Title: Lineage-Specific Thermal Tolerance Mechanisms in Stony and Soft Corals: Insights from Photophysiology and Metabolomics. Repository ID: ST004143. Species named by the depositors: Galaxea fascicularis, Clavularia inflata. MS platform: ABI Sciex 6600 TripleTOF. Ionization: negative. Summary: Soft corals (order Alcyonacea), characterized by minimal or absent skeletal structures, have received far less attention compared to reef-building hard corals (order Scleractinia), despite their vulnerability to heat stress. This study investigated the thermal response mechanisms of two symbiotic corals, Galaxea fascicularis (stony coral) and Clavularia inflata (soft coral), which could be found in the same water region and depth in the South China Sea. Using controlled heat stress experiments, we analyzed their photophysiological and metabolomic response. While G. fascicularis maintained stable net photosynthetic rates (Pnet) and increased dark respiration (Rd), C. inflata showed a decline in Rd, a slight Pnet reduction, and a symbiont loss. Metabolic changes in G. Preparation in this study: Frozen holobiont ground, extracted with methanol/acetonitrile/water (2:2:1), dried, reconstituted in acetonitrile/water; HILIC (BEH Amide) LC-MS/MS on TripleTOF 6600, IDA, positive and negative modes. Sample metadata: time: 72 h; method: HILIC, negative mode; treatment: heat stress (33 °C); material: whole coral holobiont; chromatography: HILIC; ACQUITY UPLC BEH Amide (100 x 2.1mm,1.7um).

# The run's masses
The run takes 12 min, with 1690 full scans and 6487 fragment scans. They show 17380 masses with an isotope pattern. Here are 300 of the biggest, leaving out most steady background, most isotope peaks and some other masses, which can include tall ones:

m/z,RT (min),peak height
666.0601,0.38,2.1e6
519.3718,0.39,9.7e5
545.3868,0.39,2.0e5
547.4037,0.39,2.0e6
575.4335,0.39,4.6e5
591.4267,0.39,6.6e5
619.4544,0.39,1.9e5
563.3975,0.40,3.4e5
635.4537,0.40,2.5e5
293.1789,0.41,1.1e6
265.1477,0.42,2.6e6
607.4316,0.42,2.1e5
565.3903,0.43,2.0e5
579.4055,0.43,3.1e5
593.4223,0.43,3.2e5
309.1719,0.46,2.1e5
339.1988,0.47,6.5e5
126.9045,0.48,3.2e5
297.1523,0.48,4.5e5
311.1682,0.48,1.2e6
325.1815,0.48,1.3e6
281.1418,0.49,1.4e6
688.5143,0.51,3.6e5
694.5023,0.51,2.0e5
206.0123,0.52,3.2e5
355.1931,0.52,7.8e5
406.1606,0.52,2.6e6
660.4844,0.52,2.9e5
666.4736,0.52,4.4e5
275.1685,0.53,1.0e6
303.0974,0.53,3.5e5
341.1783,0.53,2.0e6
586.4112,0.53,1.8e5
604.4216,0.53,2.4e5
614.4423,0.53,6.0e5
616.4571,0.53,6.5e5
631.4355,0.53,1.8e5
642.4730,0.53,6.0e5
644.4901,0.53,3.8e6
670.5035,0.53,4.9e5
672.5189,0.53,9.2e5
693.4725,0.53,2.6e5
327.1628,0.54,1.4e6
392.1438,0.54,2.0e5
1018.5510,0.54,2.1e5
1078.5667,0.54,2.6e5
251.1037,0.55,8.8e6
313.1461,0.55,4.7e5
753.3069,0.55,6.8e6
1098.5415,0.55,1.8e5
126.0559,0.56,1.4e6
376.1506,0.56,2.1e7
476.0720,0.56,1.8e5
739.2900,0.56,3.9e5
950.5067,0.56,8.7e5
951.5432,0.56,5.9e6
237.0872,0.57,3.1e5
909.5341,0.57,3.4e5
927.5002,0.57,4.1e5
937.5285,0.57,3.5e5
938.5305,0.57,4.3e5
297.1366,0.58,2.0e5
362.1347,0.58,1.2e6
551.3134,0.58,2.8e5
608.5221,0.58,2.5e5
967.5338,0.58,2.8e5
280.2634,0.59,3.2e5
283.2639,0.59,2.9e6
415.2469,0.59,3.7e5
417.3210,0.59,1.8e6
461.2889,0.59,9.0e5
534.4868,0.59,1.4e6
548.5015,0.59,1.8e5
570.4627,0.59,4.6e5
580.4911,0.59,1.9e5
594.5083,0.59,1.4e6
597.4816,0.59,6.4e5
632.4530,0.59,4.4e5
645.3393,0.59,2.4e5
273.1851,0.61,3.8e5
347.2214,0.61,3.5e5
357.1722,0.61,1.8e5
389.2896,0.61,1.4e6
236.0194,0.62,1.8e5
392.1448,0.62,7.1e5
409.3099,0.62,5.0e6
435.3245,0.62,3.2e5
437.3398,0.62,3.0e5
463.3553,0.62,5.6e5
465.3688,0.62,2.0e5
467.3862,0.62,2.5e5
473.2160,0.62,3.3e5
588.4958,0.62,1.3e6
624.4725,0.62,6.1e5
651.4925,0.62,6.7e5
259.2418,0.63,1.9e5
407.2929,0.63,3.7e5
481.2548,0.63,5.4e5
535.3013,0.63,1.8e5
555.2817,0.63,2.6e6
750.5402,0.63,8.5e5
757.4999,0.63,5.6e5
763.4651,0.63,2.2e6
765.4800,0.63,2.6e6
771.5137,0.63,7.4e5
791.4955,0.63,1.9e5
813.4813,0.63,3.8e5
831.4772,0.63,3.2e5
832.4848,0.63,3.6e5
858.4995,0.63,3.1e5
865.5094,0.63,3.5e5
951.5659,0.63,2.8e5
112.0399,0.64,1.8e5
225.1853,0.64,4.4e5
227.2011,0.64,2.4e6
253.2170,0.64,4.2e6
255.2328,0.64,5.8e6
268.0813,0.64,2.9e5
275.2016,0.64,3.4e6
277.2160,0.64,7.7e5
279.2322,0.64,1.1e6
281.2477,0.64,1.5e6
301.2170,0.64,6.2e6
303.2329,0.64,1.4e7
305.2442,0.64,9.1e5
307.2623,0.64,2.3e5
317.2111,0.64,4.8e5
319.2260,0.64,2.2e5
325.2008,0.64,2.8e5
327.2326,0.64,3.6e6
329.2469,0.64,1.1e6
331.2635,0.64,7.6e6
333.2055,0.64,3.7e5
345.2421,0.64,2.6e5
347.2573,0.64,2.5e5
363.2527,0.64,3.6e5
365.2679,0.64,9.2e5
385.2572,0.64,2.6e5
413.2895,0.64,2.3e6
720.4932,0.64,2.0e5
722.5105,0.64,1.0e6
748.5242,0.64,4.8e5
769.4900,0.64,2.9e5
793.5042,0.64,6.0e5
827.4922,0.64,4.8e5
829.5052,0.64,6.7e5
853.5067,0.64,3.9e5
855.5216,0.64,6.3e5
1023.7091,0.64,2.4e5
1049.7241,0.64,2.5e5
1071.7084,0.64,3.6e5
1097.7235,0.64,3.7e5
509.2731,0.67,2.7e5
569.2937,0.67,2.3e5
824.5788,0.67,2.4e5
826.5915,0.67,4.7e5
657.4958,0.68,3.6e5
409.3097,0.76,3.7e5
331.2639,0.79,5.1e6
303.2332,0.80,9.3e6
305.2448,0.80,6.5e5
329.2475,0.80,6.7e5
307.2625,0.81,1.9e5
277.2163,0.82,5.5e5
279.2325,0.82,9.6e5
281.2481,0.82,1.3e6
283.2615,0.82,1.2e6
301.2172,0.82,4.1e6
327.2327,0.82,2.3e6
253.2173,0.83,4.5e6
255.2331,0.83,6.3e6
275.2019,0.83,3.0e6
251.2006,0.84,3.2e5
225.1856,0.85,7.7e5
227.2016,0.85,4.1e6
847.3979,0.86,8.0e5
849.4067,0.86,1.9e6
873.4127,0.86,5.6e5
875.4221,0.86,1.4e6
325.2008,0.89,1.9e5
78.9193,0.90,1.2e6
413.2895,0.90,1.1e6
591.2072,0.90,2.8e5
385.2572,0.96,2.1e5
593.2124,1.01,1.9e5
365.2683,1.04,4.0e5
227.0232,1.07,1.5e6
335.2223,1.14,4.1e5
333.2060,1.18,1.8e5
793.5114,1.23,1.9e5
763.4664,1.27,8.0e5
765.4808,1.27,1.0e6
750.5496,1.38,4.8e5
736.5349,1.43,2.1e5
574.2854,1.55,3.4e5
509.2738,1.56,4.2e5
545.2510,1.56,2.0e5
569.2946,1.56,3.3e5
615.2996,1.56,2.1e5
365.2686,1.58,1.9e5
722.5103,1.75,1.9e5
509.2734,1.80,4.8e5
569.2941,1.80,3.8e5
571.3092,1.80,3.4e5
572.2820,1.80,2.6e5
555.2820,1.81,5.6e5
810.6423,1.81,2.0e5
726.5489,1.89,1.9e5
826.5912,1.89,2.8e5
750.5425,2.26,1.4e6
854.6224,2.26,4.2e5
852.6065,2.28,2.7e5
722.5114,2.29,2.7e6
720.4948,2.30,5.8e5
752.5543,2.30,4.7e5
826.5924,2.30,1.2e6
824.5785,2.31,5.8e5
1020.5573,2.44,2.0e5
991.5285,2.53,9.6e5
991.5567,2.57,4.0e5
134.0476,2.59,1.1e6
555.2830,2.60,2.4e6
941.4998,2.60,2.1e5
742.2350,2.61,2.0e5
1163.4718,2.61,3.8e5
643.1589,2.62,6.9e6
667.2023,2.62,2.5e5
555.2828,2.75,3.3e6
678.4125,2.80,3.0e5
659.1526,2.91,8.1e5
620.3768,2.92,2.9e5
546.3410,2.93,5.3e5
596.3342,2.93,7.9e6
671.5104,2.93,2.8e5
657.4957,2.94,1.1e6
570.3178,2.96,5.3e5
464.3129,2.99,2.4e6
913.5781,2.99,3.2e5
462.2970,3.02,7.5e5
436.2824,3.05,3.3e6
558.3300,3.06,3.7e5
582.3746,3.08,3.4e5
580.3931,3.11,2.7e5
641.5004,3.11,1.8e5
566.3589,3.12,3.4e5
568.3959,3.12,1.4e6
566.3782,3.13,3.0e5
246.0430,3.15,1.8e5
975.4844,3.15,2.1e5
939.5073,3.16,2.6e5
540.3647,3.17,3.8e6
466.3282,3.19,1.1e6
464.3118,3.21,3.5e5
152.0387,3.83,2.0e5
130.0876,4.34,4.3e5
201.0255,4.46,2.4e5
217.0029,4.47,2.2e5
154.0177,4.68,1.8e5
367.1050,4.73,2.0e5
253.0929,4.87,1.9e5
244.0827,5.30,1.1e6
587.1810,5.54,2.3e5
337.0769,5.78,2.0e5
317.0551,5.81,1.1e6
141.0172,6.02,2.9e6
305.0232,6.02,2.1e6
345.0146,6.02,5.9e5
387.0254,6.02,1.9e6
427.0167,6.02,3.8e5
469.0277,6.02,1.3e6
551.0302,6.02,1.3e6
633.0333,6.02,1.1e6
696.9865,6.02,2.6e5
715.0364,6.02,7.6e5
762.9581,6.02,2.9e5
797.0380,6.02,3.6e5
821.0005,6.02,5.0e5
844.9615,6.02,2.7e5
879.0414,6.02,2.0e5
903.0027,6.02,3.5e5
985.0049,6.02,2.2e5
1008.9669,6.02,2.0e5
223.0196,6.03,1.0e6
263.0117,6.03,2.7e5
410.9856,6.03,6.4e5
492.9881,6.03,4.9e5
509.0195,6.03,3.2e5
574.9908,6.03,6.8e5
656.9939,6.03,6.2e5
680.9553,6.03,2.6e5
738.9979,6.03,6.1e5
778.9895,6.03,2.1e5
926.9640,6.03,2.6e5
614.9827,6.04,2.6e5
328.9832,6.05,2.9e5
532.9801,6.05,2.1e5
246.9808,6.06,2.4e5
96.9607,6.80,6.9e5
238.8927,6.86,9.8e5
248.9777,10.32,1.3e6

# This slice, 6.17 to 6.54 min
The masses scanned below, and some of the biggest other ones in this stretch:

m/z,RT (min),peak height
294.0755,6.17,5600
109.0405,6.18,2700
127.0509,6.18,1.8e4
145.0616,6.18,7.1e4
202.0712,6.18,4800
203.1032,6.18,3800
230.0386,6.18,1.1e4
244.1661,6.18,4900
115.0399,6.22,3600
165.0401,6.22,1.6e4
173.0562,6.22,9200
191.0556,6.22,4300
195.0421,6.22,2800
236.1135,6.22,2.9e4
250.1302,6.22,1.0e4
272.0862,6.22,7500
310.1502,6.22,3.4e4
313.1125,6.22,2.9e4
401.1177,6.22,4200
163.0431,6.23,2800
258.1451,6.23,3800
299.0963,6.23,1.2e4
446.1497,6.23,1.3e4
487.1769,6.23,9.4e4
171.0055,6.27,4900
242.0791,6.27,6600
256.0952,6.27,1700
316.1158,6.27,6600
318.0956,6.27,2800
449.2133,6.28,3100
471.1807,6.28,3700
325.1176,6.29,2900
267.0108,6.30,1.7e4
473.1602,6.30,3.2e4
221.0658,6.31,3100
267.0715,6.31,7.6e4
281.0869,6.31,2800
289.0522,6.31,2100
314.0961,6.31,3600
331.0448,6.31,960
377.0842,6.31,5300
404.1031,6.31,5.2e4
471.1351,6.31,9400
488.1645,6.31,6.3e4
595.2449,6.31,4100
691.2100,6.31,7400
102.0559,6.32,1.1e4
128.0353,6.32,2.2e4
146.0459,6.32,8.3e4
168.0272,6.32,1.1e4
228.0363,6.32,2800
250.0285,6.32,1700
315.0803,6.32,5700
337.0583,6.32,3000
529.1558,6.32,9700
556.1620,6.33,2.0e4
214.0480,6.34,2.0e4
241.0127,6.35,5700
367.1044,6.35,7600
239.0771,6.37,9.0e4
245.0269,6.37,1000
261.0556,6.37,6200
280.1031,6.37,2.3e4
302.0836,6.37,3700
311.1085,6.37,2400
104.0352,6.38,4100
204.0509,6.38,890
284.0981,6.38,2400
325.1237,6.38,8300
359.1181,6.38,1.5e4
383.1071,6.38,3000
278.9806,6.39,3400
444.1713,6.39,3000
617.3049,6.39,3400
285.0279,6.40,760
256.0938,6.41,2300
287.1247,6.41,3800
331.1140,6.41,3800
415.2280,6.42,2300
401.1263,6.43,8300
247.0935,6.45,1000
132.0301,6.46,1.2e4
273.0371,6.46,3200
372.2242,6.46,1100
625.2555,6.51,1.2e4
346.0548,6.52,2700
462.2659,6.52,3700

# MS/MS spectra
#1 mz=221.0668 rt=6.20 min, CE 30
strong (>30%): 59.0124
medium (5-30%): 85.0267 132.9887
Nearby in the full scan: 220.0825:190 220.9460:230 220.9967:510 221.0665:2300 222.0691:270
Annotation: Ion formula probably C8H13O7-. This scan alone may not settle the call.
Chance of each structure: Glyceryl diacetate, CC(=O)OCC(CO)OC(C)=O as [M+HCOO]- (0.15) | CC(=O)OCC1OC(O)C(O)C(O)C1O as [M-H]- (0.03) | other (0.82)
Assigned peaks: m/z 59.0124 C2H3O2-

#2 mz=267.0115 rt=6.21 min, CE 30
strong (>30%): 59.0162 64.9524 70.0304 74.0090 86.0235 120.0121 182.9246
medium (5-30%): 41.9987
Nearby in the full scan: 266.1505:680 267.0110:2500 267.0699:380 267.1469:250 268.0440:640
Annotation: Composition C7H11N2O5S2-; not identified further. This scan alone may not settle the call. Some main peaks are unassigned, so the spectrum may be mixed.

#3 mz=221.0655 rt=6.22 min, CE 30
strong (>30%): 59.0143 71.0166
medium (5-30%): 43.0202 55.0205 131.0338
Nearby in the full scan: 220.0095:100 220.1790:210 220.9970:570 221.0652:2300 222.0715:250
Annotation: Ion formula probably C8H13O7-.
Chance of each structure: 2-ethenoxy-5-(hydroxymethyl)oxolane-3,4-diol, C=COC1OC(CO)C(O)C1O as [M+HCOO]- (0.05) | CC(=O)OCC1OC(O)C(O)C(O)C1O as [M-H]- (0.04) | CC(=O)C1(O)OC(CO)C(O)C(O)C1O as [M-H]- (0.03) | other (0.88)
Assigned peaks: m/z 131.0338 C5H7O4- (loss of C3H6O3) | m/z 59.0143 C2H3O2- | m/z 55.0205 C3H3O- | m/z 43.0202 C2H3O-

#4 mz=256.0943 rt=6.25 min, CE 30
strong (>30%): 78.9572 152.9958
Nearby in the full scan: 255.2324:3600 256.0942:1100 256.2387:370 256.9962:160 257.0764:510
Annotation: C8H19NO6P-; most likely C8H20NO6P as [M-H]-. No structure assigned. This scan alone may not settle the call.
Assigned peaks: m/z 152.9958 C3H6O5P- | m/z 78.9572 O3P-

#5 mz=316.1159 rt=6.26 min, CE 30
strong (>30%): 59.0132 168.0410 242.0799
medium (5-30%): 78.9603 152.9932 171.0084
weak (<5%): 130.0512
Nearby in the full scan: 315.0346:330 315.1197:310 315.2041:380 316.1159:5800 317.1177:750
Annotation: Appears at about the same time as scan 4, and the two masses fit one molecule, C8H20NO6P, as [M-H]- there and [M+CH3COO]- here. Glycero-3-phosphocholine, C[N+](C)(C)CCOP(=O)([O-])OCC(O)CO; C8H20NO6P, [M+CH3COO]-. No standard was run.
Chance of each structure for C8H20NO6P [M+CH3COO]-: Glycero-3-phosphocholine, C[N+](C)(C)CCOP(=O)([O-])OCC(O)CO (0.99) | other (0.01)
Assigned peaks: m/z 242.0799 C7H17NO6P- (loss of C3H6O2) | m/z 168.0410 C4H11NO4P- | m/z 78.9603 O3P- metaphosphate | m/z 59.0132 C2H3O2-

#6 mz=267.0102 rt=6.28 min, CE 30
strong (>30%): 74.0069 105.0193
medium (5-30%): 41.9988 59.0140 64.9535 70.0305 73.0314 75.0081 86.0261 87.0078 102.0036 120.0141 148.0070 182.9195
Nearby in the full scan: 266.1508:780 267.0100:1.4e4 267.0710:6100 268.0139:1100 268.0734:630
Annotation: C7H11N2O5S2-; most likely C7H12N2O5S2 as [M-H]-. No structure assigned.
Chance of each structure for C7H12N2O5S2 [M-H]-: NC(CSSCC(NC=O)C(=O)O)C(=O)O (in silico) (0.09) | NC(CSSCC(N)(C=O)C(=O)O)C(=O)O (0.04) | other (0.87)
Assigned peaks: m/z 148.0070 C4H6NO3S- | m/z 120.0141 C3H6NO2S- | m/z 105.0193 C3H5O4- | m/z 87.0078 C3H3O3- | m/z 86.0261 C3H4NO2- | m/z 74.0069 C2H4NS- | m/z 70.0305 C3H4NO- | m/z 64.9535 HS2- | m/z 59.0140 C2H3O2- | m/z 41.9988 CNO-

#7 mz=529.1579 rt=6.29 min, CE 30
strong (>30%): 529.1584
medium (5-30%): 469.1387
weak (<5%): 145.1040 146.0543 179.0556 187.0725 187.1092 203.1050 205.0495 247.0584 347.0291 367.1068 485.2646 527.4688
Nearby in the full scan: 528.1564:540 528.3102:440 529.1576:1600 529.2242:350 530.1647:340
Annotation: Mass differences fit C2H4O2 to 469.1387, C6H10O5 to 367.1068, C12H20O10 to 205.0495. No formula scored well. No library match.

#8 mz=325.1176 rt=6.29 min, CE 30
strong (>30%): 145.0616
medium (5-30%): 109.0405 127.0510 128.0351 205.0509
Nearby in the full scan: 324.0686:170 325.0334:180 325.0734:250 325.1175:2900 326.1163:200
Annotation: Tentative formulas, best first: C18H17N2O4- 0.47. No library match.

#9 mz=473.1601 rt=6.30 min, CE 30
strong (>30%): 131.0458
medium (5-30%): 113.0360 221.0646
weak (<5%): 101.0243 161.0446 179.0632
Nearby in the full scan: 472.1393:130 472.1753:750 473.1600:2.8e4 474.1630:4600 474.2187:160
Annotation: No formula scored well. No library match.

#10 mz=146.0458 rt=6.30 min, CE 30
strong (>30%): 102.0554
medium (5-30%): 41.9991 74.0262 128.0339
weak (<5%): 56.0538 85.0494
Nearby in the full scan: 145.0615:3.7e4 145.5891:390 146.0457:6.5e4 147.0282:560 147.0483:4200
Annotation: Neutral formula C5H9NO4 ([M-H]-); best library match glutamic acid, SMILES NC(CCC(=O)O)C(=O)O.
Assigned peaks: m/z 128.0339 C5H6NO3- (loss of H2O) | m/z 102.0554 C4H8NO2- (loss of CO2) | m/z 74.0262 C2H4NO2- glycinate | m/z 41.9991 CNO-

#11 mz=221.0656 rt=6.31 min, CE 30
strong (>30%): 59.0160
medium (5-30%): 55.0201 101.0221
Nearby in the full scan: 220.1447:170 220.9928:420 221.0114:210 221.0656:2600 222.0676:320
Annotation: C8H13O7-; most likely C8H14O7 as [M-H]-. No structure assigned. Some main peaks are unassigned, so the spectrum may be mixed.

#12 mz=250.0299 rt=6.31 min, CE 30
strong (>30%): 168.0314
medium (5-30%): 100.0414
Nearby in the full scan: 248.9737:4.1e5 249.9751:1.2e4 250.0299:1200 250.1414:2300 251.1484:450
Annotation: Reads as salt cluster ion (C7H10NO6Na2-). The spectrum may be mixed.

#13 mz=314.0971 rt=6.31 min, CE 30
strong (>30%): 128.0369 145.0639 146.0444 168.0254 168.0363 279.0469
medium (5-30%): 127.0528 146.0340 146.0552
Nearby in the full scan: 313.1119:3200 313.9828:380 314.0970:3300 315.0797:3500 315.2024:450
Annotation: Tentative formulas, best first: C12H16N3O7- 0.41. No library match.

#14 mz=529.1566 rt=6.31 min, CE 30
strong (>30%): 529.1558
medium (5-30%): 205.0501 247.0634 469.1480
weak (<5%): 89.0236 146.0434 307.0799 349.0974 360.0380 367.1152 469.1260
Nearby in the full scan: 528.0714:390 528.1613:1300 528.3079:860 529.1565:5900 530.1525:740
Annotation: Mass differences fit C6H12O6 to 349.0974, C12H20O10 to 205.0501. Fragments with one fitting formula: 89.0236 C3H5O3-. Often a marker: 89.0236 (lactate); isomers are possible. No formula scored well. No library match.

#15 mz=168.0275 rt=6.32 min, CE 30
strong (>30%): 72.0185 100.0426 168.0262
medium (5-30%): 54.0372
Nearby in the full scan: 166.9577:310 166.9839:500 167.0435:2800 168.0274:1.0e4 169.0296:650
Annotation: Elutes with scan 10, and together they fit one molecule, C5H9NO4, as [M-H]- there and [M+Na-2H]- here. So this ion is probably C5H7NNaO4-.

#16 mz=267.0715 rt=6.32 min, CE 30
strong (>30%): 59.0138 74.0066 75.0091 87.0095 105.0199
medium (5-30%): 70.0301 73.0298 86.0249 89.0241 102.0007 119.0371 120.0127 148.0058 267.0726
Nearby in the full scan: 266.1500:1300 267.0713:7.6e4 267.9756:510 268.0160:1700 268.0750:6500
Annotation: Elutes with scan 11, and together they fit one molecule, C8H14O7, as [M-H]- there and [M+HCOO]- here. That would make the ion C9H15O9-.
Assigned peaks: m/z 267.0726 precursor | m/z 105.0199 C3H5O4- | m/z 89.0241 C3H5O3- | m/z 87.0095 C3H3O3- | m/z 75.0091 C2H3O3- | m/z 73.0298 C3H5O2- | m/z 59.0138 C2H3O2-

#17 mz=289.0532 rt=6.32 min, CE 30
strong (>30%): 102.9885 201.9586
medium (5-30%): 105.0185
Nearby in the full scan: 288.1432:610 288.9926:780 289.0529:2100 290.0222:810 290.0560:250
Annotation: Comes out with scan 11, and together they fit one molecule, C8H14O7, as [M-H]- there and [M-H+HCOONa]- here. So this ion is probably C9H14NaO9-.

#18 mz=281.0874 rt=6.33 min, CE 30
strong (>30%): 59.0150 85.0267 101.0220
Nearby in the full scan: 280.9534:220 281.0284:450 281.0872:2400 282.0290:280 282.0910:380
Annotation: Comes out with scan 11, and the two masses fit one molecule, C8H14O7, as [M-H]- there and [M+CH3COO]- here. That would make the ion C10H17O9-.

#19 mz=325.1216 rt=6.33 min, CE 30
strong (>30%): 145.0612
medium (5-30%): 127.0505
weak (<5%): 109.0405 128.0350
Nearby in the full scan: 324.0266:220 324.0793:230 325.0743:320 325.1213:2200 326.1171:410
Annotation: Mass differences fit C6H12O6 to 145.0612. Tentative formulas, best first: C15H21N2O4S- 0.36. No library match.

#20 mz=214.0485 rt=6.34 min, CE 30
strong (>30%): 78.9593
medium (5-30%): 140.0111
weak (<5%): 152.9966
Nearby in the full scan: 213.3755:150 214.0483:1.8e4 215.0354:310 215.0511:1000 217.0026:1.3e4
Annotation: Composition C5H13NO6P-; not identified further.
Assigned peaks: m/z 152.9966 C3H6O5P- (loss of C2H7NO) | m/z 140.0111 C2H7NO4P- (loss of C3H6O2) | m/z 78.9593 O3P-

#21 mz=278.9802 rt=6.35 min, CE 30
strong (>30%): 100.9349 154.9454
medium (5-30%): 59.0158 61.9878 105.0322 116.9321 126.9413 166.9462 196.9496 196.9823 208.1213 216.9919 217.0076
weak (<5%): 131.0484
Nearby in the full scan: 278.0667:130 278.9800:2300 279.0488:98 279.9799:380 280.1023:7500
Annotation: Likely inorganic or metal-containing ion. This scan alone may not settle the call.

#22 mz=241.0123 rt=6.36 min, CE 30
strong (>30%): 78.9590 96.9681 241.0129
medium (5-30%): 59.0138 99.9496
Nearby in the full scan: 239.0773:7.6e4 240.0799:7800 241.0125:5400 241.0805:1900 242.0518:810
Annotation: C6H10O8P-; most likely C6H11O8P as [M-H]-. No structure assigned.
Assigned peaks: m/z 241.0129 precursor | m/z 96.9681 H2O4P- | m/z 78.9590 O3P- | m/z 59.0138 C2H3O2-

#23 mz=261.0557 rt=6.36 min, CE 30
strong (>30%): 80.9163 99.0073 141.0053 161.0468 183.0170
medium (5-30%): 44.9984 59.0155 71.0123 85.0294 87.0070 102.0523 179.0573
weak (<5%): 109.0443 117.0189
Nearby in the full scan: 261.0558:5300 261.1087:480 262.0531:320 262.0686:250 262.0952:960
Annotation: Ion formula probably C8H14NaO8-. Another ion of the same compound would help confirm this.
Assigned peaks: m/z 179.0573 C6H11O6- (loss of C2H3NaO2) | m/z 161.0468 C6H9O5- | m/z 117.0189 C4H5O4- | m/z 99.0073 C2H4NaO3- | m/z 85.0294 C4H5O2- | m/z 59.0155 C2H3O2- | m/z 44.9984 CHO2-

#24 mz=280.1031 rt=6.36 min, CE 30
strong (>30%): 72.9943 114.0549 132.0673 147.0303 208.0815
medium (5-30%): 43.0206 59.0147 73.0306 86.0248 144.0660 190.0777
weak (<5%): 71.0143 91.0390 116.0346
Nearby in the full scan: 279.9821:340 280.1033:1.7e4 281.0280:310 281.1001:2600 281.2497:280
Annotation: Composition C10H18NO8-; not identified further.
Assigned peaks: m/z 208.0815 C7H14NO6- (loss of C3H4O2) | m/z 147.0303 C5H7O5- | m/z 144.0660 C6H10NO3- | m/z 132.0673 C5H10NO3- | m/z 116.0346 C4H6NO3- | m/z 114.0549 C5H8NO2- | m/z 91.0390 C3H7O3- | m/z 86.0248 C3H4NO2- | m/z 73.0306 C3H5O2- | m/z 72.9943 C2HO3- | m/z 71.0143 C3H3O2- | m/z 59.0147 C2H3O2- | m/z 43.0206 C2H3O-

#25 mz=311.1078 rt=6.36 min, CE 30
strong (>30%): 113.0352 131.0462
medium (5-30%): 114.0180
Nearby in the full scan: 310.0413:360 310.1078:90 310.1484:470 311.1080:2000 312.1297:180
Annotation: Mass differences fit C6H12O6 to 131.0462. Fragments with one fitting formula: 114.0180 C4H4NO3-. No formula scored well. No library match.

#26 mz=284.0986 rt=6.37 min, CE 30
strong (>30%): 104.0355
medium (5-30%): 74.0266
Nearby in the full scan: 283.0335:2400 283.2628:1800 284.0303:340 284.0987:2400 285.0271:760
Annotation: C9H18NO9-; most likely C9H19NO9 as [M-H]-. No structure assigned.
Chance of each structure: NC(CO)C(=O)OC(O)C(O)C(O)C(O)C(O)CO as [M-H]- (in silico) (0.16) | NC(CO)C(=O)OCC(O)C(O)C(O)CO as [M+HCOO]- (0.07) | other (0.77)
Assigned peaks: m/z 104.0355 C3H6NO3-

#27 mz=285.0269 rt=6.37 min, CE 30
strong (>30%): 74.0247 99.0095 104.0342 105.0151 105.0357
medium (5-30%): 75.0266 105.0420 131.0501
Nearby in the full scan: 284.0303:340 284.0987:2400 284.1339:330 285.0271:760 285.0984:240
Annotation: Fragments with one fitting formula: 104.0342 C3H6NO3-, 99.0095 C4H3O3-, 74.0247 C2H4NO2-. Often a marker: 74.0247 (glycinate); isomers are possible. No formula scored well. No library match.

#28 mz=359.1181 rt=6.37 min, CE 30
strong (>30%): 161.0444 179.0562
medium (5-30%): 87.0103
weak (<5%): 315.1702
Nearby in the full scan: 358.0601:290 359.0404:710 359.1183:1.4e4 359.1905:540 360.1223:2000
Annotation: Composition C12H23O12-; not identified further.
Assigned peaks: m/z 179.0562 C6H11O6- | m/z 161.0444 C6H9O5- | m/z 87.0103 C3H3O3-

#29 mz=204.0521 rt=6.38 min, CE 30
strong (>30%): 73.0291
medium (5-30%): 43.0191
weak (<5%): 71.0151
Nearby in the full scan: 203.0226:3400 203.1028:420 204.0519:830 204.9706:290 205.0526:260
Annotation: Fragments with one fitting formula: 73.0291 C3H5O2-, 43.0191 C2H3O-. No formula scored well. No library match.

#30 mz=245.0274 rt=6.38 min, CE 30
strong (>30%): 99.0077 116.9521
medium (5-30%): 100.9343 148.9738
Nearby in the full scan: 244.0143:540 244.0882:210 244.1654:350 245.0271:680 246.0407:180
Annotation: C7H10NaO8-; most likely C6H10O6 as [M-H+HCOONa]-. No structure assigned. Another ion of the same compound would help confirm this.

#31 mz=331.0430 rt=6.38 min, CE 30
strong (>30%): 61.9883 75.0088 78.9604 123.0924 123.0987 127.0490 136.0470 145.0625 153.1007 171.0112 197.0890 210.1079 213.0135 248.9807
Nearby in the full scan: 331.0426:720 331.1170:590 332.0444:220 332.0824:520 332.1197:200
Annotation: Fragments with one fitting formula: 75.0088 C2H3O3-. No formula scored well. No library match.

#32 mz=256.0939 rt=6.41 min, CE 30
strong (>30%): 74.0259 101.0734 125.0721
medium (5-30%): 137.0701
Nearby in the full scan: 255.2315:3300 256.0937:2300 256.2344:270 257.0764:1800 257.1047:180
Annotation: Tentatively Glycero-3-phosphocholine, C[N+](C)(C)CCOP(=O)([O-])OCC(O)CO or a related isomer (C8H20NO6P, [M-H]-). This scan alone may not settle the call.
Chance of each structure for C8H20NO6P [M-H]-: Glycero-3-phosphocholine, C[N+](C)(C)CCOP(=O)([O-])OCC(O)CO (0.18) | other (0.82)
Assigned peaks: m/z 74.0259 C2H4NO2-

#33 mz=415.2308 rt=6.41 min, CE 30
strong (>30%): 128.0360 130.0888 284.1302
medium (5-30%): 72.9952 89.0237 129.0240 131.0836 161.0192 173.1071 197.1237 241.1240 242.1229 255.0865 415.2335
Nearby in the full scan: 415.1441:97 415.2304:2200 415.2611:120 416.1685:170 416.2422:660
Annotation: Tentatively Arg-Glu-Leu, CC(C)CC(NC(=O)C(CCC(=O)O)NC(=O)C(N)CCCN=C(N)N)C(=O)O or a related isomer (C17H32N6O6, [M-H]-).
Assigned peaks: m/z 415.2335 precursor | m/z 197.1237 C5H17N4O4- | m/z 173.1071 C11H13N2- | m/z 161.0192 C4H5N2O5- | m/z 131.0836 C5H11N2O2- | m/z 130.0888 C6H12NO2- | m/z 128.0360 C5H6NO3- | m/z 89.0237 C3H5O3-

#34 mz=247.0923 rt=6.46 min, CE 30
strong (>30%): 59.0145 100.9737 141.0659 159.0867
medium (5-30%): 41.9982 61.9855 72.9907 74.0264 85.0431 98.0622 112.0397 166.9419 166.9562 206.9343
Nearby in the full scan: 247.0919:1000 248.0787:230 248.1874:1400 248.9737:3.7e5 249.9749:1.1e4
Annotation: Ion formula probably C9H15N2O6-. Class: Carboxylic acids and derivatives.
Assigned peaks: m/z 141.0659 C6H9N2O2- | m/z 112.0397 C5H6NO2- | m/z 98.0622 C5H8NO- | m/z 74.0264 C2H4NO2- | m/z 59.0145 C2H3O2- | m/z 41.9982 CNO-

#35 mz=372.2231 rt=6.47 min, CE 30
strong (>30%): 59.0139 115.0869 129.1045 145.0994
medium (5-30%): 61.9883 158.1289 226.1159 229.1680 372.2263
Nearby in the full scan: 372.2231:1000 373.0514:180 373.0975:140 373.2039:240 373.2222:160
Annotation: Composition C16H30N5O5-; not identified further. This scan alone may not settle the call.
Assigned peaks: m/z 372.2263 precursor | m/z 226.1159 C5H16N5O5- | m/z 158.1289 C7H16N3O- | m/z 145.0994 C6H13N2O2- | m/z 129.1045 C6H13N2O- | m/z 115.0869 C5H11N2O- | m/z 59.0139 C2H3O2-

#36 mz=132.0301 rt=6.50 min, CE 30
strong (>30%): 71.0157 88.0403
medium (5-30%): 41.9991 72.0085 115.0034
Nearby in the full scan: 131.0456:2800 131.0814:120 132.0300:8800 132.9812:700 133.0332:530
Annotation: Composition C4H6NO4-; not identified further.
Assigned peaks: m/z 115.0034 C4H3O4- (loss of NH3) | m/z 88.0403 C3H6NO2- (loss of CO2) | m/z 72.0085 C2H2NO2- (loss of C2H4O2) | m/z 41.9991 CNO- (loss of C3H6O3)

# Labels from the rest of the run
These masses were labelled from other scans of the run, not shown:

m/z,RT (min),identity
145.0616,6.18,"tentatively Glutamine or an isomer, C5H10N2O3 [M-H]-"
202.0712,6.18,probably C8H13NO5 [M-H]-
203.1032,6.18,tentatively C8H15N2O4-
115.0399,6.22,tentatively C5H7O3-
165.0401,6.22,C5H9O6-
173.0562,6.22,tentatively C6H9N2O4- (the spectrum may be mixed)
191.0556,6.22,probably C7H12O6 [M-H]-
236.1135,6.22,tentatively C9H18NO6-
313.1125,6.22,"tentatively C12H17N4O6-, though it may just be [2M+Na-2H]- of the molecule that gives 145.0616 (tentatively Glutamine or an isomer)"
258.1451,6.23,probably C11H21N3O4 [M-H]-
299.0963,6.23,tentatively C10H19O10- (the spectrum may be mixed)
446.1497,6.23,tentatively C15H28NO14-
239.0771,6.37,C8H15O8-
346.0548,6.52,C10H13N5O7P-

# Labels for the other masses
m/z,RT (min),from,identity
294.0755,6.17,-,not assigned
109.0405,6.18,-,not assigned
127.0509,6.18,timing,probably [M-H-H2O]- of the molecule that gives 145.0616 (tentatively Glutamine or an isomer)
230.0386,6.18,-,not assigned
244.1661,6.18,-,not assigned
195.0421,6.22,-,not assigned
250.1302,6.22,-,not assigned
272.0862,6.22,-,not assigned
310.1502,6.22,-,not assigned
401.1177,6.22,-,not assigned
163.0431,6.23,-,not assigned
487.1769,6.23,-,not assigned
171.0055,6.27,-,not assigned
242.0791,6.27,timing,probably an in-source fragment of the molecule that gives 316.1158 (Glycero-3-phosphocholine)
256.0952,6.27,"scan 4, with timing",probably [M-H]- of the molecule that gives 316.1158 (Glycero-3-phosphocholine)
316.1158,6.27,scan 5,"Glycero-3-phosphocholine, C8H20NO6P [M+CH3COO]-"
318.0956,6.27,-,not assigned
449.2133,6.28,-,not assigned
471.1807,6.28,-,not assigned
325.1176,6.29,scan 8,not assigned
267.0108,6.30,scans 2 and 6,probably C7H12N2O5S2 [M-H]-
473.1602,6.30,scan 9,not assigned
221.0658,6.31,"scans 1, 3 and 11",probably C8H14O7 [M-H]- (the spectrum may be mixed)
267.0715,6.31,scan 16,probably C9H16O9 [M-H]-
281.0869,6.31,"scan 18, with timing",probably [M+CH3COO]- of the molecule that gives 221.0658 (C8H14O7)
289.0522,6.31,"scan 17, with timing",probably [M+Na-2H]- of the molecule that gives 267.0715 (C9H16O9)
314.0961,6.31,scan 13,not assigned
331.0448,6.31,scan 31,not assigned
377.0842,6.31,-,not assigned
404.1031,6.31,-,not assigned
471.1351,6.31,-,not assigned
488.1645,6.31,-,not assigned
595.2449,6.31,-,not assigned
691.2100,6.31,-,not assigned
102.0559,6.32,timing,probably an in-source fragment of the molecule that gives 146.0459 (putatively glutamic acid)
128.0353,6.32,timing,probably [M-H-H2O]- of the molecule that gives 146.0459 (putatively glutamic acid)
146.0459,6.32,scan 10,"putatively glutamic acid, C5H9NO4 [M-H]-"
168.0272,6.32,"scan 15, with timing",probably [M+Na-2H]- of the molecule that gives 146.0459 (putatively glutamic acid)
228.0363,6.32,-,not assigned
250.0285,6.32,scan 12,probably a salt cluster ion
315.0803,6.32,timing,probably [2M+Na-2H]- of the molecule that gives 146.0459 (putatively glutamic acid)
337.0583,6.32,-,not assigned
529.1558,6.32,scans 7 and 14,not assigned
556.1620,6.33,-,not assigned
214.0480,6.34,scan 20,C5H13NO6P-
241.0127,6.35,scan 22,probably C6H11O8P [M-H]-
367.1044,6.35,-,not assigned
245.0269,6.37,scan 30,probably C6H10O6 [M-H+HCOONa]-
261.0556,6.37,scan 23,tentatively C8H14NaO8-
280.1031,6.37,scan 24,C10H18NO8-
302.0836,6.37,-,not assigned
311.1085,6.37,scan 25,not assigned
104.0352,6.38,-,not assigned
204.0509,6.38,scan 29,not assigned
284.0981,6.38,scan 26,probably C9H19NO9 [M-H]-
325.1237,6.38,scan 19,not assigned
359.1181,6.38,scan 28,C12H23O12-
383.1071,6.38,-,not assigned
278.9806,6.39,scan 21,probably an inorganic or metal-containing ion
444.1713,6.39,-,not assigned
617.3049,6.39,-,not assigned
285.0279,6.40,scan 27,not assigned
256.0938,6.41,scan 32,"tentatively Glycero-3-phosphocholine or an isomer, C8H20NO6P [M-H]-"
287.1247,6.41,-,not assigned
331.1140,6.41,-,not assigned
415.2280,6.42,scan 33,"tentatively Arg-Glu-Leu or an isomer, C17H32N6O6 [M-H]-"
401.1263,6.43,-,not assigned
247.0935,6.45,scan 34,tentatively C9H15N2O6-
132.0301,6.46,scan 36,C4H6NO4-
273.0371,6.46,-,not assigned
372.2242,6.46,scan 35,probably C16H30N5O5-
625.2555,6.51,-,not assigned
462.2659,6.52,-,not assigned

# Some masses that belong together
- At 6.18 min, 2 masses probably come from one molecule, tentatively Glutamine or an isomer (C5H10N2O3): 145.0616 [M-H]- and 127.0509 [M-H-H2O]-.
- At 6.27 min, 3 masses probably come from one molecule, Glycero-3-phosphocholine (C8H20NO6P): 316.1158 [M+CH3COO]-, 256.0952 [M-H]- and 242.0791 fragment.
- At 6.31 min, 2 masses probably come from one molecule, C9H16O9: 267.0715 [M-H]- and 289.0522 [M+Na-2H]-.
- At 6.31 min, 2 masses probably come from one molecule, C8H14O7: 221.0658 [M-H]- and 281.0869 [M+CH3COO]-.
- At 6.32 min, 5 masses probably come from one molecule, putatively glutamic acid (C5H9NO4): 146.0459 [M-H]-, 168.0272 [M+Na-2H]-, 128.0353 [M-H-H2O]-, 315.0803 [2M+Na-2H]- and 102.0559 fragment.